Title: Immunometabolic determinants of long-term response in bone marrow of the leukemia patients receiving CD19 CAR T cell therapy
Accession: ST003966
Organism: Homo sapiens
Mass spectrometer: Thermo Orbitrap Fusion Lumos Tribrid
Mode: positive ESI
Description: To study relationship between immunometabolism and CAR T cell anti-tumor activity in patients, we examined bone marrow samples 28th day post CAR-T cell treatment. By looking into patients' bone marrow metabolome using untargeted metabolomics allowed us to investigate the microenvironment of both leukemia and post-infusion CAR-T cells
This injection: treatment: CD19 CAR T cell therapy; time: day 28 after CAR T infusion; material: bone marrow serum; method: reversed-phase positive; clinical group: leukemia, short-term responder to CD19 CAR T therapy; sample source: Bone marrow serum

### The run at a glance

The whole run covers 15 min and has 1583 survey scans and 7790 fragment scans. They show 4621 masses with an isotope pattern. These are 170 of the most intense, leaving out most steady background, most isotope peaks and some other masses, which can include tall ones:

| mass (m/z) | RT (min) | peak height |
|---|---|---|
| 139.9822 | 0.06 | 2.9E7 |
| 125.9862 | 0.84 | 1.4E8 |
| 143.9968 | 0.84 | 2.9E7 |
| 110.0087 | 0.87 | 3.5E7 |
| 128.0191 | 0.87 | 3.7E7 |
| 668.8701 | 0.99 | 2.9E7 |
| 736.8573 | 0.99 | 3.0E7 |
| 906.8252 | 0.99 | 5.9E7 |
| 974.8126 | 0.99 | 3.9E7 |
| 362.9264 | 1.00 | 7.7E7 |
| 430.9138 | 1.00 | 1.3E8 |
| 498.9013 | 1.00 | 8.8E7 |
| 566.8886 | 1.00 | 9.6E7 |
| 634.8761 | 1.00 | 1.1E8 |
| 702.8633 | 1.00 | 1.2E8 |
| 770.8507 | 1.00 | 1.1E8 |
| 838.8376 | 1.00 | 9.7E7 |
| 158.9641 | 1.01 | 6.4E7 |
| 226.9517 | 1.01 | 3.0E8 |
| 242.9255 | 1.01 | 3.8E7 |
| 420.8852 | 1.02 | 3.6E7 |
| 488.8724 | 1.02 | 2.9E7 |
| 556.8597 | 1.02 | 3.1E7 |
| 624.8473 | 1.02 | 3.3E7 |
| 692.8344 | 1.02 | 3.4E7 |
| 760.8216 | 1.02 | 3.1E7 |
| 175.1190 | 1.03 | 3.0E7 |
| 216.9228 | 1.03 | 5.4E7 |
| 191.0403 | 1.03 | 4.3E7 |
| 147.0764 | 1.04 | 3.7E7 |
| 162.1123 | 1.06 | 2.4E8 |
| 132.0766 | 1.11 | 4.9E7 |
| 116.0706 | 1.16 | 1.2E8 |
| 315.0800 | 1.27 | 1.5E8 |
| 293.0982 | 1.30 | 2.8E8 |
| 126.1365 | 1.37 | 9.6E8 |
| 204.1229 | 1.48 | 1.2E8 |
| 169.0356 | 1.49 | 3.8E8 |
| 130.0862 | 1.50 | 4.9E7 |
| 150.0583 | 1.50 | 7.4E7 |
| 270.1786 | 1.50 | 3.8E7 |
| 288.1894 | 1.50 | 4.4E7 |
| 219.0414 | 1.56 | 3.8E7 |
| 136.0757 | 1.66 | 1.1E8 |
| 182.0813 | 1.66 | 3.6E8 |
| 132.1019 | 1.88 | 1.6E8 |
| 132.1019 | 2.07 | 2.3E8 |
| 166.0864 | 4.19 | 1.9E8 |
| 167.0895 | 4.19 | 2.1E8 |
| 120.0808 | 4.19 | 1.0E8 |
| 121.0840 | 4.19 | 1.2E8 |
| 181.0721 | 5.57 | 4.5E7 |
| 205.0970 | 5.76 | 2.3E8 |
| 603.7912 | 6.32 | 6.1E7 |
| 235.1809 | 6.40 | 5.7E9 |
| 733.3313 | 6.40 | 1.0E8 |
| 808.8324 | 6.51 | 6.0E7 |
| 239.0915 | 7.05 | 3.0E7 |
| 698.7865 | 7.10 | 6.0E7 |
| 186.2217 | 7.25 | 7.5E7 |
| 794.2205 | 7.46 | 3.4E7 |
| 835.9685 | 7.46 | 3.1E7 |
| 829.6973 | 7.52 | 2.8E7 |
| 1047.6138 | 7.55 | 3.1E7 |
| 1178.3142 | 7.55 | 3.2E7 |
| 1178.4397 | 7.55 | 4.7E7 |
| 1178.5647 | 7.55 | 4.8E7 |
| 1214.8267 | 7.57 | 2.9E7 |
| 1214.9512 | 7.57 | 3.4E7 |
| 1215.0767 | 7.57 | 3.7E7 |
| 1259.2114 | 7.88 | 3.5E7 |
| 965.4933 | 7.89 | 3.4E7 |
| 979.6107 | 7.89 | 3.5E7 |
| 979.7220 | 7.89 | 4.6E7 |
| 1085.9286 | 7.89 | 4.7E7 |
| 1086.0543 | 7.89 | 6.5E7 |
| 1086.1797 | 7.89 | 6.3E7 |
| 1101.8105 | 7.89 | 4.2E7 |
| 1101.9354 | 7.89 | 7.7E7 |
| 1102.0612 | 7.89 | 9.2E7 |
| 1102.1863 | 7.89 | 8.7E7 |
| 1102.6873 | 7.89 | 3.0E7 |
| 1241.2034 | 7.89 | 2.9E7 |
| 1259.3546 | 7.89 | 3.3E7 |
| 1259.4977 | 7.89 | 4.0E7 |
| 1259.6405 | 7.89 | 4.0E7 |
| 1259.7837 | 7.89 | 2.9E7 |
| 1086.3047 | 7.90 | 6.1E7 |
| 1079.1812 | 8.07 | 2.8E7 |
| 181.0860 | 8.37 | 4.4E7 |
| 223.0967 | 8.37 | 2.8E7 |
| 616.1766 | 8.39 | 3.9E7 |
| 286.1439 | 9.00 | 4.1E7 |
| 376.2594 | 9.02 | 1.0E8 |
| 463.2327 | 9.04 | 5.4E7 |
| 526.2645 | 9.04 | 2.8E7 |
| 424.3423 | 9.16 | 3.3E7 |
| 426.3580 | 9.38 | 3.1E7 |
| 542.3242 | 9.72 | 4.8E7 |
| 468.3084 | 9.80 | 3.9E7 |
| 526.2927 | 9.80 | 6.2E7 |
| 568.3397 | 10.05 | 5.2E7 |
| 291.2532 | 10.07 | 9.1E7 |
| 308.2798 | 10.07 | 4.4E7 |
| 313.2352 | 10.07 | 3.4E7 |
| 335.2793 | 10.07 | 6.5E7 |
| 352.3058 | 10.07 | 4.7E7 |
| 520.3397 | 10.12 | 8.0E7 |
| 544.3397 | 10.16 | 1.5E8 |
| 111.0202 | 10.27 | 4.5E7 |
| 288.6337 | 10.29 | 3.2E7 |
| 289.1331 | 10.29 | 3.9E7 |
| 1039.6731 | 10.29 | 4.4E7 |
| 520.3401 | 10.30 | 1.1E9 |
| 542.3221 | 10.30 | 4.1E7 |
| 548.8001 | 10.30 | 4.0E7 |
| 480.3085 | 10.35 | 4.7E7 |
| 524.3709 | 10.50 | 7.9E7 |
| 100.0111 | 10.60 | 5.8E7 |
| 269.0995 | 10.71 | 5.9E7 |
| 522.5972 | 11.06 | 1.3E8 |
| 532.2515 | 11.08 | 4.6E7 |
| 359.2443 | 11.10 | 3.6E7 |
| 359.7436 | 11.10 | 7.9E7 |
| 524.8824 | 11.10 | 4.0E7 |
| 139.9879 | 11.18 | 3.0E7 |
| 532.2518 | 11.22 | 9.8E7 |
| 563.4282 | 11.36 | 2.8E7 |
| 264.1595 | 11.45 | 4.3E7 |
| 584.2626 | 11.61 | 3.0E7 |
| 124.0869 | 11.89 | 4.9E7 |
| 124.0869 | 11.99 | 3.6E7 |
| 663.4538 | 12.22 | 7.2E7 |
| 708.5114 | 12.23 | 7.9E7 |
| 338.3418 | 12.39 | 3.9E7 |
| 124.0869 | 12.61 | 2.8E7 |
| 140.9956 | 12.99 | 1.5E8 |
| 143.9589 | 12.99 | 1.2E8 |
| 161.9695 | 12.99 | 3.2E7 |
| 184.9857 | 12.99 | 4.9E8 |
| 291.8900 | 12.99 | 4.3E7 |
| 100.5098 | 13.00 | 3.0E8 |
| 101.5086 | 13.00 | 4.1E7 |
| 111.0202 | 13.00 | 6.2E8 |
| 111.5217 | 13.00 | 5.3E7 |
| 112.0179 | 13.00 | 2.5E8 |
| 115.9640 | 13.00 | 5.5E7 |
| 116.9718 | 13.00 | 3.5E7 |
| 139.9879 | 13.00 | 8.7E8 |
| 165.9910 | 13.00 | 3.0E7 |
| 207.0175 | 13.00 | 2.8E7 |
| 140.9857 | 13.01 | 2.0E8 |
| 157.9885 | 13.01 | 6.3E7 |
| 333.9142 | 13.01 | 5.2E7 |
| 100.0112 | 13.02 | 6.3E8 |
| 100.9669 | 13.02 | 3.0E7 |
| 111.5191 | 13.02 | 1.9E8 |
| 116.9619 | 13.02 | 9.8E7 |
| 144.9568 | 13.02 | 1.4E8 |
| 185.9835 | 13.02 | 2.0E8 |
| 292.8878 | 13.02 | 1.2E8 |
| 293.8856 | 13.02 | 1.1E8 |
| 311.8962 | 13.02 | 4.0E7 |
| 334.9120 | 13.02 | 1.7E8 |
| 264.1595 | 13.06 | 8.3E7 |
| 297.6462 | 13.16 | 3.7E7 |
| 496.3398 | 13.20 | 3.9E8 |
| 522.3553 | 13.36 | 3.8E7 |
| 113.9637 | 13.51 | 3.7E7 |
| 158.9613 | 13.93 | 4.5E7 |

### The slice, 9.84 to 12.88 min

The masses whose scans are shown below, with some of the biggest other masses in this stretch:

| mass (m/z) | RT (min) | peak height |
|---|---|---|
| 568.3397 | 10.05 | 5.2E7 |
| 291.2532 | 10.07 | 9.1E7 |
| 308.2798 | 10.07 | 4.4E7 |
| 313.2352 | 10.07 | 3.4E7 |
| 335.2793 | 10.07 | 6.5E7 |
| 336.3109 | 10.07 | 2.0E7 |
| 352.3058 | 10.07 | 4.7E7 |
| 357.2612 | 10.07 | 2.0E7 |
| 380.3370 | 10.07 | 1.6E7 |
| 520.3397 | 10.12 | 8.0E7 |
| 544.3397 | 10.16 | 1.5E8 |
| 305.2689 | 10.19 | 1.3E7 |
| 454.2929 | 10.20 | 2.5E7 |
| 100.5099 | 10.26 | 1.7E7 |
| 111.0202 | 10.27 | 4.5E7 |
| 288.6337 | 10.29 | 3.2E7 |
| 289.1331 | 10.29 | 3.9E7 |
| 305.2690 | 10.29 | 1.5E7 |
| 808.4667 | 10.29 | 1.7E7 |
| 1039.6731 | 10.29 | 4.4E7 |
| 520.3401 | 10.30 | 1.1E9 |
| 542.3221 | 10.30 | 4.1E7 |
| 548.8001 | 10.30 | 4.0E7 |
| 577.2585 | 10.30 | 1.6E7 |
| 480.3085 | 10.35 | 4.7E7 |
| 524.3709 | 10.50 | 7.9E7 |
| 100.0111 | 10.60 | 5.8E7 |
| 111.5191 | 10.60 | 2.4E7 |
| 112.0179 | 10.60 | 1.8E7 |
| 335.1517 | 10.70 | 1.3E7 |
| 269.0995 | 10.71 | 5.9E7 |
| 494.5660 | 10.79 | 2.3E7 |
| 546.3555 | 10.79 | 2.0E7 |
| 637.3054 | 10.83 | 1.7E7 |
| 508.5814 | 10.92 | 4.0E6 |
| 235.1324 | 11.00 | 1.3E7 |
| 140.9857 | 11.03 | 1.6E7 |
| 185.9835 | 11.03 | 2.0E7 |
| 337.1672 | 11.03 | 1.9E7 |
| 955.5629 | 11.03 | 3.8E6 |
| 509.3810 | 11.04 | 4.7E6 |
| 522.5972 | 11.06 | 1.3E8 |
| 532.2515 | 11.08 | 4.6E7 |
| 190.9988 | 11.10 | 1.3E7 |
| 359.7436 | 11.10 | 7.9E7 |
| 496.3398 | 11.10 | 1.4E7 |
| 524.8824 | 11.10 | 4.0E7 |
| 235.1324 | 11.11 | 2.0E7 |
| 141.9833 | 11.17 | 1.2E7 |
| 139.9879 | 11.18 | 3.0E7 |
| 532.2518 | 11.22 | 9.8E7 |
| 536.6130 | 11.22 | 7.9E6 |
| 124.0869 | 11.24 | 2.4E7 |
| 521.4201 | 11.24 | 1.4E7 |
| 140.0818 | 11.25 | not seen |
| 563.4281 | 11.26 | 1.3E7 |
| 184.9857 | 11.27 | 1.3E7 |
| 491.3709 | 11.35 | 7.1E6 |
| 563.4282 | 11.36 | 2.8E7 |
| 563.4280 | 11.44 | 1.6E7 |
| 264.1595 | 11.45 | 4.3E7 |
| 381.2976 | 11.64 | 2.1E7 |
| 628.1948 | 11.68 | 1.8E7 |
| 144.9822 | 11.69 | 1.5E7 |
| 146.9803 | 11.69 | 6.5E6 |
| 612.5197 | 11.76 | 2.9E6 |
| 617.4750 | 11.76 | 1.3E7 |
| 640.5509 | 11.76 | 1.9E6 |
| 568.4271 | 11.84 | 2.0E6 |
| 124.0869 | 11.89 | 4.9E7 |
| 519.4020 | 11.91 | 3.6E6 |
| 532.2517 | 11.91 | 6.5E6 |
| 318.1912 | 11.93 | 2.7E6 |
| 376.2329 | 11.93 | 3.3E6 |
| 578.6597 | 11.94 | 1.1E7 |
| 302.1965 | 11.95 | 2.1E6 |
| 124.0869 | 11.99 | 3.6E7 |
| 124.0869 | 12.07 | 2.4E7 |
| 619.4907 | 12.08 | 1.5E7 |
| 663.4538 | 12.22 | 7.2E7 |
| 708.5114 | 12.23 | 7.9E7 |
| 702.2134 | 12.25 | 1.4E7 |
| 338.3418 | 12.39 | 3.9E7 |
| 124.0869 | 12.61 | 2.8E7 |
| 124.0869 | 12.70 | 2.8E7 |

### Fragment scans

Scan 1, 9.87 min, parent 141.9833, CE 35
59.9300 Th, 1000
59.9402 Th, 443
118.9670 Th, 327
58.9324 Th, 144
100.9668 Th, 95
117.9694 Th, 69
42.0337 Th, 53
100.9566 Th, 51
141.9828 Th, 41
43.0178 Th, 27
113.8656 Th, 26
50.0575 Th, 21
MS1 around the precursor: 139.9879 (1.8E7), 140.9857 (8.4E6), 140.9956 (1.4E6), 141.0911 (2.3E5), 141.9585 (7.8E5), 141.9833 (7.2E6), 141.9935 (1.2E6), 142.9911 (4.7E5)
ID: Reads as inorganic or metal-containing ion.

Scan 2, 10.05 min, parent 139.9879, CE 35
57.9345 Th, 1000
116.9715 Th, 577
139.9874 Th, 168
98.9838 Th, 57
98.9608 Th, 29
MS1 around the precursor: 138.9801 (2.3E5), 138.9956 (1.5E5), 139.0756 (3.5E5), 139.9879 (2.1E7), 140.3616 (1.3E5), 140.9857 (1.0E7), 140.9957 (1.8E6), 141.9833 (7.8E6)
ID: Reads as inorganic or metal-containing ion.

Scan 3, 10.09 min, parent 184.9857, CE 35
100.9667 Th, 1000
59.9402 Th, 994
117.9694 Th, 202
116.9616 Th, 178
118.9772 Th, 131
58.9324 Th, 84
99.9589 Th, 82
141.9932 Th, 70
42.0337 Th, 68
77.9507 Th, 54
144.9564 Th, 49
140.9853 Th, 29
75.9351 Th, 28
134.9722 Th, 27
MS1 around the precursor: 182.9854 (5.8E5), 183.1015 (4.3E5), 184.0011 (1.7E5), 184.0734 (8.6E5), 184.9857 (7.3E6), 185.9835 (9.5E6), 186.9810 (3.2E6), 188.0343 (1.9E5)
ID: Reads as inorganic or metal-containing ion.

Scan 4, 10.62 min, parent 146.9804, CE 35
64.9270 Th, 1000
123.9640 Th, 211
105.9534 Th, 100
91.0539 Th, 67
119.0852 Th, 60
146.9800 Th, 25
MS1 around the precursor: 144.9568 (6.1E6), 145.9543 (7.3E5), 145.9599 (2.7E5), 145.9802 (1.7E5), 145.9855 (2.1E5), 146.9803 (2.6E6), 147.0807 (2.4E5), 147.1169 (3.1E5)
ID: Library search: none. No formula scored well.

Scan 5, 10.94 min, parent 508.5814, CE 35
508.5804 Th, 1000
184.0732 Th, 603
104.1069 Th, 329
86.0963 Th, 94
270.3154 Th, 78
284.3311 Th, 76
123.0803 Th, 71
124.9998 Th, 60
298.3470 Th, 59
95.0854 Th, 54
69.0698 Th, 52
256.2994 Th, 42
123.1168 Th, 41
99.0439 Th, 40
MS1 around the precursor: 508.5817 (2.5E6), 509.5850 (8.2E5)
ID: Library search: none. No formula scored well. Fragments with one fitting formula: 123.1168 C9H15+, 123.0803 C8H11O+, 104.1069 C5H14NO+, 99.0439 C5H7O2+, 95.0854 C7H11+, 86.0963 C5H12N+, 69.0698 C5H9+.

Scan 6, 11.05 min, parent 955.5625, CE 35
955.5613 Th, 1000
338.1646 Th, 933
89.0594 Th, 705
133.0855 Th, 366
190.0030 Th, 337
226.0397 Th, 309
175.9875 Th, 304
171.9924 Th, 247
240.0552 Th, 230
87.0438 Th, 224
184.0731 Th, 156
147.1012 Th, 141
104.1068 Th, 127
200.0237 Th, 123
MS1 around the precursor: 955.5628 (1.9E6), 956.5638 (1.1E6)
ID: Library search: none. No formula scored well. Fragments with one fitting formula: 147.1012 C7H15O3+, 133.0855 C6H13O3+, 104.1068 C5H14NO+, 89.0594 C4H9O2+, 87.0438 C4H7O2+.

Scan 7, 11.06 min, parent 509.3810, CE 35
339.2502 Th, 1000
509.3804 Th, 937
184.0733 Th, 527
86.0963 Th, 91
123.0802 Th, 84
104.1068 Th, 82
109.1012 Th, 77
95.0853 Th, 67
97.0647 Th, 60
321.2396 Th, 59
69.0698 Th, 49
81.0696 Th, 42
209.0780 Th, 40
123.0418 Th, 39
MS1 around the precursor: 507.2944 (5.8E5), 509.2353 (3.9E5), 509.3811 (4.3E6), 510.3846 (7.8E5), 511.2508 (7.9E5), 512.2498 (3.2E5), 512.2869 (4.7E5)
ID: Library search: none. No formula scored well. Fragments with one fitting formula: 123.0802 C8H11O+, 109.1012 C8H13+, 104.1068 C5H14NO+, 97.0647 C6H9O+, 95.0853 C7H11+, 86.0963 C5H12N+.

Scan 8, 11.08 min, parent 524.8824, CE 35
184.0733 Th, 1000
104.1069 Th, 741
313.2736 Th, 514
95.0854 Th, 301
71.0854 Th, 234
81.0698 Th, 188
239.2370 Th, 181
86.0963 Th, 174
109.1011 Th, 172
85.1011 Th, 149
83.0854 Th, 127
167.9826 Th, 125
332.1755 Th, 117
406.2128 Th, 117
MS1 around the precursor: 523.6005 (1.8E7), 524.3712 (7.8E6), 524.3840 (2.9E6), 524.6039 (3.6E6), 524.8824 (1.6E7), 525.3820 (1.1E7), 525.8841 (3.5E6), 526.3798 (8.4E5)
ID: Reads as multiply charged ion. Another ion of the same compound would help confirm this. The spectrum may be mixed.

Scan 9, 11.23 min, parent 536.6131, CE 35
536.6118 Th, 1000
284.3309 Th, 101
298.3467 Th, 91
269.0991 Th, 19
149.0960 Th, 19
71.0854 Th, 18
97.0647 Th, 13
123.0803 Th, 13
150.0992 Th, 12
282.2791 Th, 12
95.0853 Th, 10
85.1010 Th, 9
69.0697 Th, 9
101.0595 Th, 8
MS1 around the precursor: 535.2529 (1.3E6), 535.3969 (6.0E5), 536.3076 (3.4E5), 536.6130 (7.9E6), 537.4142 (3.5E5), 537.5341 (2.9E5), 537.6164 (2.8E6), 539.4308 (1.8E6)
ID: Tentative composition C37H78N+. Class: Organonitrogen compounds.
Peak assignments:
69.0697 = C5H9+
71.0854 = C5H11+
85.1010 = C6H13+
284.3309 = C19H42N+
298.3467 = C20H44N+
536.6118 = precursor
Structure candidates, most likely first:
N-methyl-N-octadecyloctadecan-1-amine, CCCCCCCCCCCCCCCCCCN(C)CCCCCCCCCCCCCCCCCC as [M+H]+: 21%
heptadecyl-dimethyl-octadecylazanium, CCCCCCCCCCCCCCCCCC[N+](C)(C)CCCCCCCCCCCCCCCCC as [M]+: 11%
something else: 68%

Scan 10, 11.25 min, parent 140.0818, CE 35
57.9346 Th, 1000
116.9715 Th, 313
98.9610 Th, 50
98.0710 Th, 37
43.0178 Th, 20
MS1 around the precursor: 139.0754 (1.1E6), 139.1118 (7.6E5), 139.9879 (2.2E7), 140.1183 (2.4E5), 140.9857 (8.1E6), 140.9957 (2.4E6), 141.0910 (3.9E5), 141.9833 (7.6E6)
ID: C6H10N3O+; most likely C6H9N3O as [M+H]+. No structure assigned. Some main peaks are unassigned, so the spectrum may be mixed.

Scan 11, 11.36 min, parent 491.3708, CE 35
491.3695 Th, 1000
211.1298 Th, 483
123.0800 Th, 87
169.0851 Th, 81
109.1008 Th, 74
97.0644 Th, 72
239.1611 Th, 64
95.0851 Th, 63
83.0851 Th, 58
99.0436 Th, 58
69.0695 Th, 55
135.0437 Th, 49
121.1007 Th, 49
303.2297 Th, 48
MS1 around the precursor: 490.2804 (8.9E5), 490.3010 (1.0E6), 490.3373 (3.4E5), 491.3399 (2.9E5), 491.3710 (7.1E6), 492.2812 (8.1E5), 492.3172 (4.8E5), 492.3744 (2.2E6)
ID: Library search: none. Candidate ion formulas, none certain: C28H52NaO5+ 0.12. Fragments with one fitting formula: 123.0800 C8H11O+, 121.1007 C9H13+, 109.1008 C8H13+, 99.0436 C5H7O2+, 97.0644 C6H9O+, 95.0851 C7H11+, 83.0851 C6H11+, 69.0695 C5H9+.

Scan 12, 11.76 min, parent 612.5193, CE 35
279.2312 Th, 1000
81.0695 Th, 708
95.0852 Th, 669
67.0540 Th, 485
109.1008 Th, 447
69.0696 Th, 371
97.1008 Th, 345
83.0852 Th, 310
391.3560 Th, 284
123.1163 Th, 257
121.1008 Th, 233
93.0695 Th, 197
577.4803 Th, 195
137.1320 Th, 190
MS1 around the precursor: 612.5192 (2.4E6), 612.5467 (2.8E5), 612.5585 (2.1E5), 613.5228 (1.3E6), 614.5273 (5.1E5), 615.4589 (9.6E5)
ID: Likely the lipid FA 36:3;O4 (C36H66O6, [M+NH4]+).
Peak assignments:
67.0540 = C5H7+
69.0696 = C5H9+
81.0695 = C6H9+
83.0852 = C6H11+
93.0695 = C7H9+
95.0852 = C7H11+
97.1008 = C7H13+
109.1008 = C8H13+
121.1008 = C9H13+
123.1163 = C9H15+
137.1320 = C10H17+
279.2312 = C18H31O2+
391.3560 = C26H47O2+
577.4803 = C36H65O5+ (loss of H2O + NH3)

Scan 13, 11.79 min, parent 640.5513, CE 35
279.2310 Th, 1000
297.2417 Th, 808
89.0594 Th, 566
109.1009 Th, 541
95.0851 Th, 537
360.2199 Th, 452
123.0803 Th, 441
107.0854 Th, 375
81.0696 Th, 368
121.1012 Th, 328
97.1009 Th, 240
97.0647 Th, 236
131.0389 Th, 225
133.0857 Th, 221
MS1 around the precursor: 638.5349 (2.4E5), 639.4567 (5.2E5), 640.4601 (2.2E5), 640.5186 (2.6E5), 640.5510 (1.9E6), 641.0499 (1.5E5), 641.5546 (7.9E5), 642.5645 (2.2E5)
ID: Tentative composition C38H74NO6+.
Peak assignments:
81.0696 = C6H9+
95.0851 = C7H11+
97.0647 = C6H9O+
97.1009 = C7H13+
107.0854 = C8H11+
109.1009 = C8H13+
121.1012 = C9H13+
123.0803 = C8H11O+
279.2310 = C18H31O2+
297.2417 = C18H33O3+
Structure candidates for C38H70O6 [M+NH4]+, most likely first:
CCCCCCC(O)CC=CCCCCCCCC(=O)OCCOC(=O)CCCCCCCC=CCC(O)CCCCCC: 16%
something else: 84%

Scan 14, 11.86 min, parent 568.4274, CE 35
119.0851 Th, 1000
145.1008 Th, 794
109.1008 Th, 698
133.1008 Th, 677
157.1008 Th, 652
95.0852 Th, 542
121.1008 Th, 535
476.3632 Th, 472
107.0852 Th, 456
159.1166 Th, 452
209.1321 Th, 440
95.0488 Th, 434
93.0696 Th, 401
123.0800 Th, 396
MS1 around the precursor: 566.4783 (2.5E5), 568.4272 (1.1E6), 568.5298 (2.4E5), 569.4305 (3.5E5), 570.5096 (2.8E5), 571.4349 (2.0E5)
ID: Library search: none. Candidate ion formulas, none certain: C36H59NO2P+ 0.25. Fragments with one fitting formula: 159.1166 C12H15+, 157.1008 C12H13+, 145.1008 C11H13+, 133.1008 C10H13+, 123.0800 C8H11O+, 121.1008 C9H13+, 119.0851 C9H11+, 109.1008 C8H13+, 107.0852 C8H11+, 95.0852 C7H11+, 95.0488 C6H7O+, 93.0696 C7H9+.

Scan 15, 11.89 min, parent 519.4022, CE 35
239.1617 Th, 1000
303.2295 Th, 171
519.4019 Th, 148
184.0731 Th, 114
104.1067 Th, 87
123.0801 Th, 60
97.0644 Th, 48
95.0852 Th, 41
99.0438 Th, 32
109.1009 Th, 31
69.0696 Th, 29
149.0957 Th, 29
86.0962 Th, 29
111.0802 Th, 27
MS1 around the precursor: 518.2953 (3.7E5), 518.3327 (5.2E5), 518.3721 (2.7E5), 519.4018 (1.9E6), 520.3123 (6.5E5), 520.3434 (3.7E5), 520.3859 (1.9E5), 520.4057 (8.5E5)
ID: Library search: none. No formula scored well. Fragments with one fitting formula: 123.0801 C8H11O+, 104.1067 C5H14NO+.

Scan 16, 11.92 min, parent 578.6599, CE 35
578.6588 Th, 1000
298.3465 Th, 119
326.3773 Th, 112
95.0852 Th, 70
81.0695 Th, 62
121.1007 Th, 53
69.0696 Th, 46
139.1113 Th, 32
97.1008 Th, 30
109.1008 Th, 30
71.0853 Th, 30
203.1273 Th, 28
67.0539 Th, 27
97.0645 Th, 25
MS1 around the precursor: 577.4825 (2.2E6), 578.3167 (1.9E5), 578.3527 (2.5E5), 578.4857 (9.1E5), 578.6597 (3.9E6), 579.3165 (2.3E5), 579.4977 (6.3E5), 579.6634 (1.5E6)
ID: Ion formula C40H84N+; adduct and structure open.

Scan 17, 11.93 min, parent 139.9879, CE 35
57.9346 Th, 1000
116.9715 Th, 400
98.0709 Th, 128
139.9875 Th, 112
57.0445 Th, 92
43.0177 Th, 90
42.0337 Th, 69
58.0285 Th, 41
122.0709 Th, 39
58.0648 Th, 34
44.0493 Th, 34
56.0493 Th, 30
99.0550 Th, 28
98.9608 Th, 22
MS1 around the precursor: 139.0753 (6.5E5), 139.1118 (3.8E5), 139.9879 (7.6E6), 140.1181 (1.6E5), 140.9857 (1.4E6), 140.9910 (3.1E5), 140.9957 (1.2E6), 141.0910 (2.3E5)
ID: Reads as inorganic or metal-containing ion.

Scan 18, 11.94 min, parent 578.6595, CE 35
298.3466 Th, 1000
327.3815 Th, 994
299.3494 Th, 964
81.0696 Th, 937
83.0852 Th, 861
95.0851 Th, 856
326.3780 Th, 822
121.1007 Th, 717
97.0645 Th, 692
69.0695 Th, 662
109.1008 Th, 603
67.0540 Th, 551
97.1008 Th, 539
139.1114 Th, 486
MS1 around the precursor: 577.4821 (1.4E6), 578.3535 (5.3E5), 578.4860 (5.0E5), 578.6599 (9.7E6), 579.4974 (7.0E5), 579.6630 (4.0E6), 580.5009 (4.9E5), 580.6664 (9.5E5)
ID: Ion formula C40H84N+; adduct and structure open.

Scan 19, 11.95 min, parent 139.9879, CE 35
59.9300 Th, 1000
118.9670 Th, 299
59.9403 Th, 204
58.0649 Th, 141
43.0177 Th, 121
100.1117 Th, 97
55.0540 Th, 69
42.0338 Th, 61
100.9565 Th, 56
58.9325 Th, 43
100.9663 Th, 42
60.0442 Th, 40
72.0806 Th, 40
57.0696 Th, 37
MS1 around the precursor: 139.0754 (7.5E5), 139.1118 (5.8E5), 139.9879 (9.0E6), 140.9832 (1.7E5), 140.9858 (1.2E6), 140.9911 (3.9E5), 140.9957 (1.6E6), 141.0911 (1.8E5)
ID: Reads as inorganic or metal-containing ion.

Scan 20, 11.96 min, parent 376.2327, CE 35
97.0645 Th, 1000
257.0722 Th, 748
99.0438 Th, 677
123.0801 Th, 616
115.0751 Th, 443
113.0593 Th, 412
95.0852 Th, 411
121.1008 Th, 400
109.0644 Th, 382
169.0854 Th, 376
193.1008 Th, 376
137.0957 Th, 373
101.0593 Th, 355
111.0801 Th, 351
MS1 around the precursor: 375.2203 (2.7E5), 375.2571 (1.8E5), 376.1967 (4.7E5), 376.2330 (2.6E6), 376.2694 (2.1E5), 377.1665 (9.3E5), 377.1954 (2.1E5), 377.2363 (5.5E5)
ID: C18H34NO7+; most likely C18H30O7 as [M+NH4]+. No structure assigned.
Peak assignments:
95.0852 = C7H11+
97.0645 = C6H9O+
99.0438 = C5H7O2+
101.0593 = C5H9O2+
109.0644 = C7H9O+
111.0801 = C7H11O+
113.0593 = C6H9O2+
115.0751 = C6H11O2+
121.1008 = C9H13+
123.0801 = C8H11O+
137.0957 = C9H13O+
169.0854 = C9H13O3+
193.1008 = C15H13+

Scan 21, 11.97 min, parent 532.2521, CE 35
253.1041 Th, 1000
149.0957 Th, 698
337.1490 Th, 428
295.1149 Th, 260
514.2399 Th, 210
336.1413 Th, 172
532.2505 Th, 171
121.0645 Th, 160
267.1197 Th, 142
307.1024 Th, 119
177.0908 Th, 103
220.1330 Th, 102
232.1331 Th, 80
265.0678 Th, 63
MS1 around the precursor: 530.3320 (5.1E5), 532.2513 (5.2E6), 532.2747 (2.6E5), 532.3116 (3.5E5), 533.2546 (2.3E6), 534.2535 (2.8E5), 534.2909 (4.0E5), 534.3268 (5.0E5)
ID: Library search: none. Candidate ion formulas, none certain: C26H39NNaO9+ 0.81. The first would be C26H39NO9 as [M+Na]+. Assuming C26H39NNaO9+: assigned ions: 514.2399 C26H37NNaO8+, 337.1490 C14H25O9+, 336.1413 C15H23NNaO6+, 307.1024 C12H19O9+, 295.1149 C13H20NaO6+, 267.1197 C12H20NaO5+, 265.0678 C11H14NaO6+, 253.1041 C11H18NaO5+, 232.1331 C14H18NO2+, 220.1330 C13H18NO2+, 177.0908 C11H13O2+, 149.0957 C10H13O+, 121.0645 C8H9O+. Precursor loses H2O to 514.2399.

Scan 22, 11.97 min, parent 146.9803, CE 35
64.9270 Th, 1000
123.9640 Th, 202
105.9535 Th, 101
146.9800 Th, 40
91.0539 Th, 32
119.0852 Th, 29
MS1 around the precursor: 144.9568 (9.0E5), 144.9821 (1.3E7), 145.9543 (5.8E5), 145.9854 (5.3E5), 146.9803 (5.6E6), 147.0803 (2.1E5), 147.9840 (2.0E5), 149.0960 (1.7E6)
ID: Reads as inorganic or metal-containing ion. A better scan would help confirm this.

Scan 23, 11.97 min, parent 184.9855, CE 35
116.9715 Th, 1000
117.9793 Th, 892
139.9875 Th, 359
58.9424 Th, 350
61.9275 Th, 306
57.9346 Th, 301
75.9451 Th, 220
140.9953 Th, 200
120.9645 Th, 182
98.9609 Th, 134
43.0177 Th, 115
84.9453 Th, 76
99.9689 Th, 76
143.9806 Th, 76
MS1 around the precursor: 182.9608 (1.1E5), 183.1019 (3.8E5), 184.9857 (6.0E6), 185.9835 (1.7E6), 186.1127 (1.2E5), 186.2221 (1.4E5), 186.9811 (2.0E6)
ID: Reads as inorganic or metal-containing ion.

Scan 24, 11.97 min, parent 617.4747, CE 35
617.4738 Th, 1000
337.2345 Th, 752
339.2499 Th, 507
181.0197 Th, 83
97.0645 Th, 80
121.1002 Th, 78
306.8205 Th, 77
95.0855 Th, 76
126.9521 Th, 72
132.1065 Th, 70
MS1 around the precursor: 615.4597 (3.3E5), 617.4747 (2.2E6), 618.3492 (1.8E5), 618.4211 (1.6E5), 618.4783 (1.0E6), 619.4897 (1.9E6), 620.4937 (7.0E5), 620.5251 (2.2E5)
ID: This mass peaks at the same time as that of scan 12, and the two masses fit one molecule, C36H66O6, as [M+NH4]+ there and [M+Na]+ here. The ion is then C36H66NaO6+.
Peak assignments:
95.0855 = C7H11+
97.0645 = C6H9O+
121.1002 = C9H13+
337.2345 = C18H34NaO4+
339.2499 = C18H36NaO4+
617.4738 = precursor

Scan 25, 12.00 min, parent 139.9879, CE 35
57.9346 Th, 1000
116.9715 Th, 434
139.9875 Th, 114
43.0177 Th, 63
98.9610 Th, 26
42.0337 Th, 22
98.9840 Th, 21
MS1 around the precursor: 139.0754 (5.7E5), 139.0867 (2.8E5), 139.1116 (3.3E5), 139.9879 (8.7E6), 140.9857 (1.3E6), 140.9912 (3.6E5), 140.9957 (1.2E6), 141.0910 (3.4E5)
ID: Reads as inorganic or metal-containing ion.

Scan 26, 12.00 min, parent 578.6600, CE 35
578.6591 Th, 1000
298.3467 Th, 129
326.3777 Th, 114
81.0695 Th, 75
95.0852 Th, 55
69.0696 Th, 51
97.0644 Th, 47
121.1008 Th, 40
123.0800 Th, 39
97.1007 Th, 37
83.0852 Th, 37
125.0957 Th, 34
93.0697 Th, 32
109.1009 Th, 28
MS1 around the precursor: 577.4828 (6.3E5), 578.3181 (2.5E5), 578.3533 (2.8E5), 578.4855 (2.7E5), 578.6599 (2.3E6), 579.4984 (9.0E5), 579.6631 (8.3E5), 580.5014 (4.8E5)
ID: Ion formula C40H84N+; adduct and structure open.

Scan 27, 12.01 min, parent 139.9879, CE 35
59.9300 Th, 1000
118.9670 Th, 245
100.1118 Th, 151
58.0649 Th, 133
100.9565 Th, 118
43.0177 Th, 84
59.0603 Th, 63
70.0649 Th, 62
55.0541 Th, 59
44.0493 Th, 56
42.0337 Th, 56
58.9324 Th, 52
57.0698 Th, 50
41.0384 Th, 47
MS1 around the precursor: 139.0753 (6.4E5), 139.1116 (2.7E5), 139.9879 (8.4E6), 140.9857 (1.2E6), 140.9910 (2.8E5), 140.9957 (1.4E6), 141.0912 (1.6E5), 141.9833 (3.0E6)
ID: Reads as inorganic or metal-containing ion.

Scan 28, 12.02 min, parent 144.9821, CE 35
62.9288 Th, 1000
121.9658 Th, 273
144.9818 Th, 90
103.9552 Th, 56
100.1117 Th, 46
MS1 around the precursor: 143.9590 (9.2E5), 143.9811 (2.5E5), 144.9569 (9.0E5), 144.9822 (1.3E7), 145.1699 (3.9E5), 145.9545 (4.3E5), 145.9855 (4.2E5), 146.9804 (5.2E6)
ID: Reads as inorganic or metal-containing ion.

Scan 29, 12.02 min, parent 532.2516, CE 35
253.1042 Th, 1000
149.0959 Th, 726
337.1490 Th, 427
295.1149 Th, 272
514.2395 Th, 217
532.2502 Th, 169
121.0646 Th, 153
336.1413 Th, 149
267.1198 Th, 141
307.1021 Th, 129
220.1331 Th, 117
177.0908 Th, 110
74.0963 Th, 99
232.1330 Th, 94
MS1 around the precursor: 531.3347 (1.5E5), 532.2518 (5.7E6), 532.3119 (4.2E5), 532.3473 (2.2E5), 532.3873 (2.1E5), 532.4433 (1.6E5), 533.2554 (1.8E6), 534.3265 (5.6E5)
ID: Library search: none. Candidate ion formulas, none certain: C26H39NNaO9+ 0.84. The first would be C26H39NO9 as [M+Na]+. Assuming C26H39NNaO9+: assigned ions: 514.2395 C26H37NNaO8+, 337.1490 C14H25O9+, 336.1413 C15H23NNaO6+, 307.1021 C12H19O9+, 295.1149 C13H20NaO6+, 267.1198 C12H20NaO5+, 253.1042 C11H18NaO5+, 232.1330 C14H18NO2+, 220.1331 C13H18NO2+, 177.0908 C11H13O2+, 149.0959 C10H13O+, 121.0646 C8H9O+, 74.0963 C4H12N+. Precursor loses H2O to 514.2395.

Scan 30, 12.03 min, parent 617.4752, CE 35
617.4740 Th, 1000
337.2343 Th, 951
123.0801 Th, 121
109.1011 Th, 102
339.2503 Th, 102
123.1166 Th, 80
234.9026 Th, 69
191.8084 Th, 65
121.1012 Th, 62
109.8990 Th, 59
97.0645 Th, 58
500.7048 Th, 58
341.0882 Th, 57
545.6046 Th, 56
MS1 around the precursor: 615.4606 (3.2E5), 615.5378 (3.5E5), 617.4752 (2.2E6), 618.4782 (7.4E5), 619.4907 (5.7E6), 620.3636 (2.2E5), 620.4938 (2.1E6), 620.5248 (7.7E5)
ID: This mass peaks at the same time as that of scan 12, and together they fit one molecule, C36H66O6, as [M+NH4]+ there and [M+Na]+ here. That would make the ion C36H66NaO6+.
Peak assignments:
97.0645 = C6H9O+
109.1011 = C8H13+
121.1012 = C9H13+
123.0801 = C8H11O+
123.1166 = C9H15+
337.2343 = C18H34NaO4+
339.2503 = C18H36NaO4+
617.4740 = precursor

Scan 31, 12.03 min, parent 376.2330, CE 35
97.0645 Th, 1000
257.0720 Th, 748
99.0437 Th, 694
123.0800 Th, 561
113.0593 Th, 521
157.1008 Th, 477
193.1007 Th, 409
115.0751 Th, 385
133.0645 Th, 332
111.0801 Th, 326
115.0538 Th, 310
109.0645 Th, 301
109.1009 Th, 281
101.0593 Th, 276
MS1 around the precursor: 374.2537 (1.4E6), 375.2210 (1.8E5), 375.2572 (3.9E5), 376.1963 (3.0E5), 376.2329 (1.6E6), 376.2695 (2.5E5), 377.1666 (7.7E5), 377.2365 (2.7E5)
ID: C18H34NO7+; most likely C18H30O7 as [M+NH4]+. No structure assigned.
Peak assignments:
97.0645 = C6H9O+
99.0437 = C5H7O2+
101.0593 = C5H9O2+
109.0645 = C7H9O+
109.1009 = C8H13+
111.0801 = C7H11O+
113.0593 = C6H9O2+
115.0538 = C9H7+
115.0751 = C6H11O2+
123.0800 = C8H11O+
133.0645 = C9H9O+
157.1008 = C12H13+
193.1007 = C15H13+

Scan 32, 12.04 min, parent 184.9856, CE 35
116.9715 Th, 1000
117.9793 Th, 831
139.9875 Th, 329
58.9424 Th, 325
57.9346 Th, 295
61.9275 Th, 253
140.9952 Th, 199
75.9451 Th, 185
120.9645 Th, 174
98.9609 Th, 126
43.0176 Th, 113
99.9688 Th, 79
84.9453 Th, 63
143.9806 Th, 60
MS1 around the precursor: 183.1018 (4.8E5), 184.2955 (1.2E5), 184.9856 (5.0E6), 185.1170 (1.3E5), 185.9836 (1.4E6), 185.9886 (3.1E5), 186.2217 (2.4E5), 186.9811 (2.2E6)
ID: Reads as inorganic or metal-containing ion.

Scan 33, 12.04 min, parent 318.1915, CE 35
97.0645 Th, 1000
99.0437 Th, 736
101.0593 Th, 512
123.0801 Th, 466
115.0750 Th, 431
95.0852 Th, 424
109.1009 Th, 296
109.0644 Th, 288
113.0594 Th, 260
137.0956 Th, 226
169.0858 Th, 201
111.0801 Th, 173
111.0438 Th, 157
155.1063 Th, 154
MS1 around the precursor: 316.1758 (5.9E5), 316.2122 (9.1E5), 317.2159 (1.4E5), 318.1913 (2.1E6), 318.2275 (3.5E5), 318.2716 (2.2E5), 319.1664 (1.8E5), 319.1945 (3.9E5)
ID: C15H28NO6+; most likely C15H24O6 as [M+NH4]+. No structure assigned.
Peak assignments:
95.0852 = C7H11+
97.0645 = C6H9O+
99.0437 = C5H7O2+
101.0593 = C5H9O2+
109.0644 = C7H9O+
109.1009 = C8H13+
111.0438 = C6H7O2+
111.0801 = C7H11O+
113.0594 = C6H9O2+
115.0750 = C6H11O2+
123.0801 = C8H11O+ (loss of C7H17NO5)
137.0956 = C9H13O+ (loss of C6H15NO5)
155.1063 = C9H15O2+ (loss of C6H13NO4)
169.0858 = C9H13O3+ (loss of C6H15NO3)
Structure candidates for C15H24O6 [M+NH4]+, most likely first:
CC=COC1C(C2COC(C)(C)O2)OC2OC(C)(C)OC21: 11%
something else: 89%

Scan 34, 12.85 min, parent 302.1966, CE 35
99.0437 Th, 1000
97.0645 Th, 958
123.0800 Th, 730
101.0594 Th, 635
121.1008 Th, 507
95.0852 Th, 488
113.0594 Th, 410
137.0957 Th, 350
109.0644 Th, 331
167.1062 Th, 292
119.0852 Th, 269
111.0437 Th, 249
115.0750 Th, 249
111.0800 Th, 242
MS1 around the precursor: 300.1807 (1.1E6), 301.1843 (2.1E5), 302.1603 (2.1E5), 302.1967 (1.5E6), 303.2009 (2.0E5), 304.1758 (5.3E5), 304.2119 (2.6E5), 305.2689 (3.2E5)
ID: C15H28NO5+; most likely C15H24O5 as [M+NH4]+. No structure assigned.
Peak assignments:
95.0852 = C7H11+
97.0645 = C6H9O+
99.0437 = C5H7O2+
101.0594 = C5H9O2+
109.0644 = C7H9O+ (loss of C8H19NO4)
111.0437 = C6H7O2+ (loss of C9H21NO3)
111.0800 = C7H11O+ (loss of C8H17NO4)
113.0594 = C6H9O2+ (loss of C9H19NO3)
115.0750 = C6H11O2+ (loss of C9H17NO3)
119.0852 = C9H11+
121.1008 = C9H13+ (loss of C6H15NO5)
123.0800 = C8H11O+ (loss of C7H17NO4)
137.0957 = C9H13O+ (loss of C6H15NO4)
167.1062 = C10H15O2+ (loss of C5H13NO3)

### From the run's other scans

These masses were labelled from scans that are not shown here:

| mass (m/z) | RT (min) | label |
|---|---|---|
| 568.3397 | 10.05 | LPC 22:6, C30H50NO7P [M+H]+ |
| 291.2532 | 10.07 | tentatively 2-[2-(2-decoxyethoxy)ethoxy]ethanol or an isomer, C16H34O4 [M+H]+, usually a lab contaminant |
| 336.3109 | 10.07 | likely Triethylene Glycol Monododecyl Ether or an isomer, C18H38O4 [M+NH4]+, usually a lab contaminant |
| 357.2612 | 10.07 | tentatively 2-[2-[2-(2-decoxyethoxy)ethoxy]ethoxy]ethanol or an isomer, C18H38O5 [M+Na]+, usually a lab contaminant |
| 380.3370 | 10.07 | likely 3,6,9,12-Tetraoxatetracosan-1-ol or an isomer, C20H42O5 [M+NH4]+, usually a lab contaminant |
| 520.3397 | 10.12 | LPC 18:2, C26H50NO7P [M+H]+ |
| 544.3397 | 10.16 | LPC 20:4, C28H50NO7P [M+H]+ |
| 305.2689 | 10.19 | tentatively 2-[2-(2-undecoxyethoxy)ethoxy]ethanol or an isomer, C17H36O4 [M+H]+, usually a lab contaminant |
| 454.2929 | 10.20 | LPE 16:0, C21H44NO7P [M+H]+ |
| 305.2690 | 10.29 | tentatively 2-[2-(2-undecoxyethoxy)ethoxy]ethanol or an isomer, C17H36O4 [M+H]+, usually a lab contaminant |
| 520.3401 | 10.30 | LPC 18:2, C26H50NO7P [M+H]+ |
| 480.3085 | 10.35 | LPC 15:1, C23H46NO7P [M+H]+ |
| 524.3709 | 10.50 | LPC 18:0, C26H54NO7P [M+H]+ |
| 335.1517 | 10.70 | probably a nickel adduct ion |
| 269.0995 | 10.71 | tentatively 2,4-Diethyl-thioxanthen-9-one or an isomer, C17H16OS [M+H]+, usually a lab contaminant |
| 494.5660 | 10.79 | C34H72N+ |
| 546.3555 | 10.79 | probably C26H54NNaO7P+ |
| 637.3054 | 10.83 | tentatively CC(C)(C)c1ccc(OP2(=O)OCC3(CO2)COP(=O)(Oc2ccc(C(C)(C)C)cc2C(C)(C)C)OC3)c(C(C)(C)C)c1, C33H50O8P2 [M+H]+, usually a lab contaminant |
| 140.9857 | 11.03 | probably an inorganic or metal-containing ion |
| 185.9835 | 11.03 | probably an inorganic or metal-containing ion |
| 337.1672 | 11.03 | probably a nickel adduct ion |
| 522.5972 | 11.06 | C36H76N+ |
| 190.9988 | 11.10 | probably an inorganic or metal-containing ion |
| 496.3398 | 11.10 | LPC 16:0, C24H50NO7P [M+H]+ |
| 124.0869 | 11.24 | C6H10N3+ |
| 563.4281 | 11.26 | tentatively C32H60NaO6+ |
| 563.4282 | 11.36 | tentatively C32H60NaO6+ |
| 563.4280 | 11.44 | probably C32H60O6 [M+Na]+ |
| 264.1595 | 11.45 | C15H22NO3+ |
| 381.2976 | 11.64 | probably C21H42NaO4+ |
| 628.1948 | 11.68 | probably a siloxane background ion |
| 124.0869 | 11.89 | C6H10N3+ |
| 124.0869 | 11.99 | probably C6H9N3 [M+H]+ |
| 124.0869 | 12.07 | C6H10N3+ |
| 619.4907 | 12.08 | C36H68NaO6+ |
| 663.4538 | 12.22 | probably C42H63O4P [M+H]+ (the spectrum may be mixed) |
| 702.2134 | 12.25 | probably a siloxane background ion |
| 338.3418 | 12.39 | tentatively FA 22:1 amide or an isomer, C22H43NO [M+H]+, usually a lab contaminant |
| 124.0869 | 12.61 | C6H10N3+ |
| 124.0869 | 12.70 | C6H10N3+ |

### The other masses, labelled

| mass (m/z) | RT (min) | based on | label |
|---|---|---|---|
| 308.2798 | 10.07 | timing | probably [M+NH4]+ of the molecule that gives 291.2532 (tentatively 2-[2-(2-decoxyethoxy)ethoxy]ethanol or an isomer), usually a lab contaminant |
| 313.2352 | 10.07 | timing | probably [M+Na]+ of the molecule that gives 291.2532 (tentatively 2-[2-(2-decoxyethoxy)ethoxy]ethanol or an isomer), usually a lab contaminant |
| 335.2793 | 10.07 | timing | probably [M+H]+ of the molecule that gives 357.2612 (C18H38O5), usually a lab contaminant |
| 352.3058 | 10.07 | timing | probably [M+NH4]+ of the molecule that gives 357.2612 (C18H38O5), usually a lab contaminant |
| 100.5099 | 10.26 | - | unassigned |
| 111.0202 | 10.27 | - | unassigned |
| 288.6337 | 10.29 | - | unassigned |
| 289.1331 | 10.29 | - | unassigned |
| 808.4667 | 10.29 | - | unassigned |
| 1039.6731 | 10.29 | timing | probably [2M+H]+ of the molecule that gives 520.3401 (LPC 18:2) |
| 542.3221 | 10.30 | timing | probably [M+Na]+ of the molecule that gives 520.3401 (LPC 18:2) |
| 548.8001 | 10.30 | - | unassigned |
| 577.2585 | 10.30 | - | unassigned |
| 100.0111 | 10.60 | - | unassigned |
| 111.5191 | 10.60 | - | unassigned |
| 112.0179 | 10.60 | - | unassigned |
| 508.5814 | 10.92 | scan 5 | unassigned |
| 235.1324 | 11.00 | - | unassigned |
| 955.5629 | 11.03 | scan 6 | unassigned |
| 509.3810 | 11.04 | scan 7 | unassigned |
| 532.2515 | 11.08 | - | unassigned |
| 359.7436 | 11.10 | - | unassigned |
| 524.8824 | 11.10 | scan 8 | probably a multiply charged ion |
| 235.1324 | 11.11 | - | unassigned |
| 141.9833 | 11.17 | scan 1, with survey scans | probably an isotope peak of 139.9879 |
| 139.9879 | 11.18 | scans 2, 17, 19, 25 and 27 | probably an inorganic or metal-containing ion |
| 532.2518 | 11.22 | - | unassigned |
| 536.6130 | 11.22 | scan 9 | tentatively C37H78N+ |
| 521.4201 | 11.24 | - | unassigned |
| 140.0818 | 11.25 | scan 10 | probably C6H9N3O [M+H]+ (the spectrum may be mixed) (not in the survey scan, so doubtful) |
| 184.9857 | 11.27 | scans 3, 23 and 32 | probably an inorganic or metal-containing ion |
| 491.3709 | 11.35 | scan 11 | unassigned |
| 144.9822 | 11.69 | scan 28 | probably an inorganic or metal-containing ion |
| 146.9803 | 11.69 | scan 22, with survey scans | probably an isotope peak of 144.9822 |
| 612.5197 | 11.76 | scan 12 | likely FA 36:3;O4, C36H66O6 [M+NH4]+ |
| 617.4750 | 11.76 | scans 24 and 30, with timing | probably [M+Na]+ of the molecule that gives 612.5197 (likely FA 36:3;O4) |
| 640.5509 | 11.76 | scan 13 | tentatively C38H74NO6+ |
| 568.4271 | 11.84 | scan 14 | unassigned |
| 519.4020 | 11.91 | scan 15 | unassigned |
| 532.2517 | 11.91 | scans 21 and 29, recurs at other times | unassigned (perhaps background, or a peak's tail) |
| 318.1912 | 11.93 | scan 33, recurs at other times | probably C15H24O6 [M+NH4]+ (perhaps background, or a peak's tail) |
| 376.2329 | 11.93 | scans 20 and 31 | probably C18H30O7 [M+NH4]+ |
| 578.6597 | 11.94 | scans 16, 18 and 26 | probably C40H84N+ |
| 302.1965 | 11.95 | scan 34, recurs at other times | probably C15H24O5 [M+NH4]+ (perhaps background, or a peak's tail) |
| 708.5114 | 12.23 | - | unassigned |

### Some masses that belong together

- At 10.07 min, 3 masses probably come from one molecule, tentatively 2-[2-(2-decoxyethoxy)ethoxy]ethanol or an isomer (C16H34O4), usually a lab contaminant: 291.2532 [M+H]+, 313.2352 [M+Na]+ and 308.2798 [M+NH4]+.
- At 10.07 min, 3 masses probably come from one molecule, tentatively 2-[2-[2-(2-decoxyethoxy)ethoxy]ethoxy]ethanol or an isomer (C18H38O5), usually a lab contaminant: 357.2612 [M+Na]+, 335.2793 [M+H]+ and 352.3058 [M+NH4]+.
- At 10.30 min, 3 masses probably come from one molecule, LPC 18:2 (C26H50NO7P): 520.3401 [M+H]+, 542.3221 [M+Na]+ and 1039.6731 [2M+H]+.
- At 11.76 min, 2 masses probably come from one molecule, likely FA 36:3;O4 (C36H66O6): 612.5197 [M+NH4]+ and 617.4750 [M+Na]+.